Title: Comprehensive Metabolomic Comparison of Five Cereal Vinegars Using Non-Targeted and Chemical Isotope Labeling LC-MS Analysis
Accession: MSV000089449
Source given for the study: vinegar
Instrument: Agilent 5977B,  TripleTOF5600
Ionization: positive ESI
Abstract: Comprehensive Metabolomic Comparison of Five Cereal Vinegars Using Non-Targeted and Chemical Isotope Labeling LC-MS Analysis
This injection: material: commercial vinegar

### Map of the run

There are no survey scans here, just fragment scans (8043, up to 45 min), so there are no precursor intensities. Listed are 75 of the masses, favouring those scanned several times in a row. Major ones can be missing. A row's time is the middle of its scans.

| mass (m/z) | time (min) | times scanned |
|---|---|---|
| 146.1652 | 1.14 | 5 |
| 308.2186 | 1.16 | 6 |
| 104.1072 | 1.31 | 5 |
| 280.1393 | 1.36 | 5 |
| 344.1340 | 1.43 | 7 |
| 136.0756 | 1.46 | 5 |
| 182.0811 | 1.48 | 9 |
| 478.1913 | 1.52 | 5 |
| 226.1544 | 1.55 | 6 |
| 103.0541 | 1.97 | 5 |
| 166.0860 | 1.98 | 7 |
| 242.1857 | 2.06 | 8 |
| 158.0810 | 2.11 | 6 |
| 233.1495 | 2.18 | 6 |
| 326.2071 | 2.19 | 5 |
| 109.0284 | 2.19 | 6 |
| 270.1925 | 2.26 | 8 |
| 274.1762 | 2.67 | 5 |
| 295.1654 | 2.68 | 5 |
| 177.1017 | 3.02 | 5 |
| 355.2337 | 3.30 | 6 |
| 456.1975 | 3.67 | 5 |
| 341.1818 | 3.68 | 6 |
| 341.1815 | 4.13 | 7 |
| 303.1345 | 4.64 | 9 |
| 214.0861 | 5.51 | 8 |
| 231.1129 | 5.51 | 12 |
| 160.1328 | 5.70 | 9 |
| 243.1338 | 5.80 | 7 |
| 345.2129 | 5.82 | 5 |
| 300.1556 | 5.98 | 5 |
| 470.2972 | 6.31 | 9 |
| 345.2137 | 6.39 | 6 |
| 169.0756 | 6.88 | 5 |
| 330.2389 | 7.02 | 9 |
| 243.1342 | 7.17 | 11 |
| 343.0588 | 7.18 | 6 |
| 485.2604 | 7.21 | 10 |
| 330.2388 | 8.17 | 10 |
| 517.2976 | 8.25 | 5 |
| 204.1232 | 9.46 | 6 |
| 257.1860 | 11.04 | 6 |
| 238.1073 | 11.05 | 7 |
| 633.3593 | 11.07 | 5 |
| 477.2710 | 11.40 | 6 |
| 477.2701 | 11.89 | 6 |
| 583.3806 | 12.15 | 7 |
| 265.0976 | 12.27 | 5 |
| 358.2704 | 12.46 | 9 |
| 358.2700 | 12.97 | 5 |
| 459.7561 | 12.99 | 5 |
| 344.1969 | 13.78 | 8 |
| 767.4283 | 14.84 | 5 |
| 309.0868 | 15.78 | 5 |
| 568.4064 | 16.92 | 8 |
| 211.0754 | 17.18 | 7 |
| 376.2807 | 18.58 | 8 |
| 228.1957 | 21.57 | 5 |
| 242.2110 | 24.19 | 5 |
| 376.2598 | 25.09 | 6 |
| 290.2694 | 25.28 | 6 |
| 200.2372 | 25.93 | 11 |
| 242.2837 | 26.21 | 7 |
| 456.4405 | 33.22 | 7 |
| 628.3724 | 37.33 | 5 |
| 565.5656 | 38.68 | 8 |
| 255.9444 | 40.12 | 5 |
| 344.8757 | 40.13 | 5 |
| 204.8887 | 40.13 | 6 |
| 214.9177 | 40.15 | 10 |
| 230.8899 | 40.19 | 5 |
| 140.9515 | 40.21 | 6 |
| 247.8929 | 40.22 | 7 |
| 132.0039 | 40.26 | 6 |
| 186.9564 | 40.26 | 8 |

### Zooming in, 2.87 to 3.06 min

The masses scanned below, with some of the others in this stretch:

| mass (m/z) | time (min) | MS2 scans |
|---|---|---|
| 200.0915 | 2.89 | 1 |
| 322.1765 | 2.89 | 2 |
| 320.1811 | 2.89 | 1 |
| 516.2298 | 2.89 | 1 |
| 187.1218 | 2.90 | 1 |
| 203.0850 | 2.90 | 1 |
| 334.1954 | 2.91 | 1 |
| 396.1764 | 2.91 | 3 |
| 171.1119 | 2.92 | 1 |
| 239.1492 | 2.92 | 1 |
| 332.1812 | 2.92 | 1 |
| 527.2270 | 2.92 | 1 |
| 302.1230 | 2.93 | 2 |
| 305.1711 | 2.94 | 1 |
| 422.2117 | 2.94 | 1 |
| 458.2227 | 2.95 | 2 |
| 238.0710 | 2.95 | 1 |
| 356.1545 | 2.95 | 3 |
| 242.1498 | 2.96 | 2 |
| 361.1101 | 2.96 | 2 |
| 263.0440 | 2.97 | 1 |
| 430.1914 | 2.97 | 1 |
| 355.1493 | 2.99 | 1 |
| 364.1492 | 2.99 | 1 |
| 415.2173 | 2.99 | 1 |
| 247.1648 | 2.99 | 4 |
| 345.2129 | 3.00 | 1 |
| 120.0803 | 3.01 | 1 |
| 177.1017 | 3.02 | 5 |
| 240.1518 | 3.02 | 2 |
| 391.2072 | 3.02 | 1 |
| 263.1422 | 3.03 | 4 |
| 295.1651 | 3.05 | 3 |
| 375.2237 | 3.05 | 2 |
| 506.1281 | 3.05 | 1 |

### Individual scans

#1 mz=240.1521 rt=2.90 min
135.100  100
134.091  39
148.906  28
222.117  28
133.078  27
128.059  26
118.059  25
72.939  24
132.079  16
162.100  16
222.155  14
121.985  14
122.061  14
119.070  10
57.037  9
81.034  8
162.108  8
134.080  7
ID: Formula: undetermined. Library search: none.

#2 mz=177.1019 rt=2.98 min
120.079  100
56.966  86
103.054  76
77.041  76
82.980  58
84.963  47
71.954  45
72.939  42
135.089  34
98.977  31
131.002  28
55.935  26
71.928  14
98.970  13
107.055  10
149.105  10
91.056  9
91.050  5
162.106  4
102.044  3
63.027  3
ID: Best ion formula, uncertain: C10H13N2O+. This scan alone may not settle the call. Much of the strong signal is not assigned to this ion.

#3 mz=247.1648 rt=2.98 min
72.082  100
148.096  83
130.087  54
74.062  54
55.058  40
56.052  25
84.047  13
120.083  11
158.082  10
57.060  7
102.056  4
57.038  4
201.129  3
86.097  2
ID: Best ion formula, uncertain: C11H23N2O4+. This spectrum alone may not be enough to confirm it.

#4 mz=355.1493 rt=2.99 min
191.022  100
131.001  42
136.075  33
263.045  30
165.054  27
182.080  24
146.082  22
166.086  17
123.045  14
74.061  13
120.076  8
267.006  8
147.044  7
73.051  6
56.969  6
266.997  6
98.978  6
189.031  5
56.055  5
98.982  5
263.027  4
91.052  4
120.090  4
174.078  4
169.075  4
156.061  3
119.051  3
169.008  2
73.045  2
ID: Best ion formula, uncertain: C16H23N2O7+. Another ion of the same compound would help confirm this. (p = 0.51).
Fragment ions:
  74.061 C3H8NO+
  123.045 C7H7O2+
  136.075 C8H10NO+
  146.082 C6H12NO3+
  147.044 C9H7O2+
  166.086 C9H12NO2+ (loss of C7H11NO5)
  191.022 C9H5NO4+•

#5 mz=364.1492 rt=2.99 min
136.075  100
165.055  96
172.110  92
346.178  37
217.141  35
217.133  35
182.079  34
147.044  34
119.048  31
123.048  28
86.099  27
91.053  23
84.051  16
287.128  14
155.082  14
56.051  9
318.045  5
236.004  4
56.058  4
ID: Best ion formula, uncertain: C17H22N3O6+. This scan alone may not settle the call. (p = 0.70).
Fragment ions:
  119.048 C6H5N3+•
  147.044 C9H7O2+
  155.082 C7H11N2O2+
  165.055 C9H9O3+ (loss of C8H13N3O3)
  217.133 C13H17N2O+ (loss of C4H5NO5)

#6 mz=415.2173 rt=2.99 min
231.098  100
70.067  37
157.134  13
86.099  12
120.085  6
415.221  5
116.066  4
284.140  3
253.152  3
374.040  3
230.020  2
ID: C18H31N4O7+; most likely C18H30N4O7 as [M+H]+. No structure assigned. (p = 0.99). Likely class: Polypeptides.
Fragment ions:
  157.134 C8H17N2O+
  231.098 C9H15N2O5+ (loss of C9H16N2O2)
  415.221 precursor

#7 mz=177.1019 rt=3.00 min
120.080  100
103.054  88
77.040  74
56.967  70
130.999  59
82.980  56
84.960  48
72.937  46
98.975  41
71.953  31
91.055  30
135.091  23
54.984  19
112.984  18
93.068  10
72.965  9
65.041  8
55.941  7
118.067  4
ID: Best ion formula, uncertain: C10H13N2O+. This scan alone may not settle the call. Much of the strong signal is not assigned to this ion.

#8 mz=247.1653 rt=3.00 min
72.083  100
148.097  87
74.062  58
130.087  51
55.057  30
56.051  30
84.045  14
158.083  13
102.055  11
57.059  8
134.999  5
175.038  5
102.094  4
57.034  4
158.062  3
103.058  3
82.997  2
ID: By mass alone: 148.097 C6H14NO3+, 130.087 C6H12NO2+, 102.055 C4H8NO2+, 84.045 C4H6NO+. Formula: undetermined. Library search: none.

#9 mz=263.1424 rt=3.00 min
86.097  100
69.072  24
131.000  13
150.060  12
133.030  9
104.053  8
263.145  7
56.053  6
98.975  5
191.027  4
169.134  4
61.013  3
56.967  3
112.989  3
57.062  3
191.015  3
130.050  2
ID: By mass alone: 86.097 C5H12N+. Possible markers: 86.097 (leucine or isoleucine immonium). Formula candidates: C11H23N2O3S+, score 0.09. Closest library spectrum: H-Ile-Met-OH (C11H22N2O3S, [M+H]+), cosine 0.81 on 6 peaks; too weak to name it.

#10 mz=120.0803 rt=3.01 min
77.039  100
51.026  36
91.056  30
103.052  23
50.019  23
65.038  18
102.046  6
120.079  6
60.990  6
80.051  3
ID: Composition C8H10N+; not identified further. May be an in-source fragment. (p = 0.97).
Fragment ions:
  65.038 C5H5+ (loss of C3H5N)
  77.039 C6H5+ (loss of C2H5N)

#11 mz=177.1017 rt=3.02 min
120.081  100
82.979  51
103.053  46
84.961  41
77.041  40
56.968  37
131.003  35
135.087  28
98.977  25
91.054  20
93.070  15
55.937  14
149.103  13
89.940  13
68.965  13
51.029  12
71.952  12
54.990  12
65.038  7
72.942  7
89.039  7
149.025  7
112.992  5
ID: Best ion formula, uncertain: C10H13N2O+. This scan alone may not settle the call. Much of the strong signal is not assigned to this ion.

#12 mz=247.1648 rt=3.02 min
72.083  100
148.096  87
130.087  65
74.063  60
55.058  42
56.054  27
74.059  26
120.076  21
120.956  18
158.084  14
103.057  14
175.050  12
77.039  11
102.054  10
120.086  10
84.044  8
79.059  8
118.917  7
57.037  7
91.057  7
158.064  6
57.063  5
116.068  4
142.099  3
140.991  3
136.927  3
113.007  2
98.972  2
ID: By mass alone: 130.087 C6H12NO2+, 102.054 C4H8NO2+. Formula: undetermined. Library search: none.

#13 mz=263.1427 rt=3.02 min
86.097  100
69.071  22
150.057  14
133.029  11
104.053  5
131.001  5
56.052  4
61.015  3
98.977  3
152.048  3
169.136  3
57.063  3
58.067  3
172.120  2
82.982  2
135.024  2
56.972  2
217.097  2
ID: C11H23N2O3S+; most likely C11H22N2O3S as [M+H]+. No structure assigned. (p = 0.87). Likely class: Carboxylic acids and derivatives.
Fragment ions:
  69.071 C5H9+ (loss of C6H14N2O3S)
  86.097 C5H12N+ (loss of C6H11NO3S)
  104.053 C4H10NS+ (loss of C7H13NO3)
  133.029 C8H5O2+
Ranked candidates for C11H22N2O3S [M+H]+:
  Leu-met, CSCCC(NC(=O)C(N)CC(C)C)C(=O)O, p=0.17
  H-Ile-Met-OH, CCC(C)C(N)C(=O)NC(CCSC)C(=O)O, p=0.07
  not listed, p=0.76

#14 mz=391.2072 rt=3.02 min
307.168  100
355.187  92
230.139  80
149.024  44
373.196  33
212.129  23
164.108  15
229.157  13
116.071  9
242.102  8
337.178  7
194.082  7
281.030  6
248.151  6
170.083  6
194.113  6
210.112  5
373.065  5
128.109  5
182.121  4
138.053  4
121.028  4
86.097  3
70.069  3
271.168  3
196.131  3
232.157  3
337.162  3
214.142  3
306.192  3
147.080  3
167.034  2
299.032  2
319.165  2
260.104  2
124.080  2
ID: C17H31N2O8+; most likely C17H30N2O8 as [M+H]+. No structure assigned. (p = 0.97). Likely class: Carboxylic acids and derivatives.
Fragment ions:
  116.071 C5H10NO2+
  149.024 C8H5O3+
  194.082 C10H12NO3+
  210.112 C11H16NO3+ (loss of C6H15NO5)
  212.129 C11H18NO3+ (loss of C6H13NO5)
  230.139 C11H20NO4+ (loss of C6H11NO4)
  242.102 C11H16NO5+ (loss of C6H15NO3)
  248.151 C11H22NO5+ (loss of C6H9NO3)
  337.178 C17H25N2O5+ (loss of 3 H2O)
  355.187 C17H27N2O6+ (loss of 2 H2O)
  373.196 C17H29N2O7+ (loss of H2O)
Ranked candidates for C17H30N2O8 [M+H]+:
  CC(C)CC(NCC(=O)C(O)C(O)C(O)CO)C(=O)N1CCCC1C(=O)O (in silico), p=0.15
  not listed, p=0.85

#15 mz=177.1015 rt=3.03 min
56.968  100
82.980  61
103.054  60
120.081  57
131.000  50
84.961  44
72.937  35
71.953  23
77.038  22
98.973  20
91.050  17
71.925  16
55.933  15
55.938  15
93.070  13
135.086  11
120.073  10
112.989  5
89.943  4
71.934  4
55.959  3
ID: Best ion formula, uncertain: C10H13N2O+. This scan alone may not settle the call. Much of the strong signal is not assigned to this ion.

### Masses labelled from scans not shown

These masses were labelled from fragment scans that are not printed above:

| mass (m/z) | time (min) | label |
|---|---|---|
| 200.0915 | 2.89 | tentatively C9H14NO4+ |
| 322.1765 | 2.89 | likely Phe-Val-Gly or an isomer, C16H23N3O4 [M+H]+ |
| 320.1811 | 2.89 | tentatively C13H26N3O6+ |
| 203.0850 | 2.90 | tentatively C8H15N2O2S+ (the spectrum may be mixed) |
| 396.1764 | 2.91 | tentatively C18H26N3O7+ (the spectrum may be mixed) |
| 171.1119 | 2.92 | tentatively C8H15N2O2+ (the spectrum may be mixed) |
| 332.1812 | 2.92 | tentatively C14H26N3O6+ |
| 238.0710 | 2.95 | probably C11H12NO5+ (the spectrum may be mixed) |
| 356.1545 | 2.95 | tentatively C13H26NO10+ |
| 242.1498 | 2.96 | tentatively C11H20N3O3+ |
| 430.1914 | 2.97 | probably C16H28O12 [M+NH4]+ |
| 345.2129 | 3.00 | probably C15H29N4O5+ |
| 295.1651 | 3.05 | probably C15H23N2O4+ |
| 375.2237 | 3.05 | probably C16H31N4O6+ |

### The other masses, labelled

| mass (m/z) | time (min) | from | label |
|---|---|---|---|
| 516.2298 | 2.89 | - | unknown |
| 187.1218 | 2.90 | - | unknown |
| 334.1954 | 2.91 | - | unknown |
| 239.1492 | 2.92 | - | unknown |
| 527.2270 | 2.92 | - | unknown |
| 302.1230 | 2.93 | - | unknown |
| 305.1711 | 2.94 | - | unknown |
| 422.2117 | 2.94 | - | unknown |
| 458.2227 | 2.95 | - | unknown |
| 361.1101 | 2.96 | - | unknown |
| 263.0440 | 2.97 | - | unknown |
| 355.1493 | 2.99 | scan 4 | tentatively C16H23N2O7+ |
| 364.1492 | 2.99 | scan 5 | tentatively C17H22N3O6+ |
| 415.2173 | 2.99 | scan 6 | probably C18H30N4O7 [M+H]+ |
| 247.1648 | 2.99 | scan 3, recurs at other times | tentatively C11H23N2O4+ (perhaps background, or a peak's tail) |
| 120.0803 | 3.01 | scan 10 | probably C8H10N+ |
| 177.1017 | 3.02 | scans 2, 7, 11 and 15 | tentatively C10H13N2O+ (the spectrum may be mixed) |
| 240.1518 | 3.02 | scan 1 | unknown |
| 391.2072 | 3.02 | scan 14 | probably C17H30N2O8 [M+H]+ |
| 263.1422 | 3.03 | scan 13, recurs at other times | probably C11H22N2O3S [M+H]+ (perhaps background, or a peak's tail) |
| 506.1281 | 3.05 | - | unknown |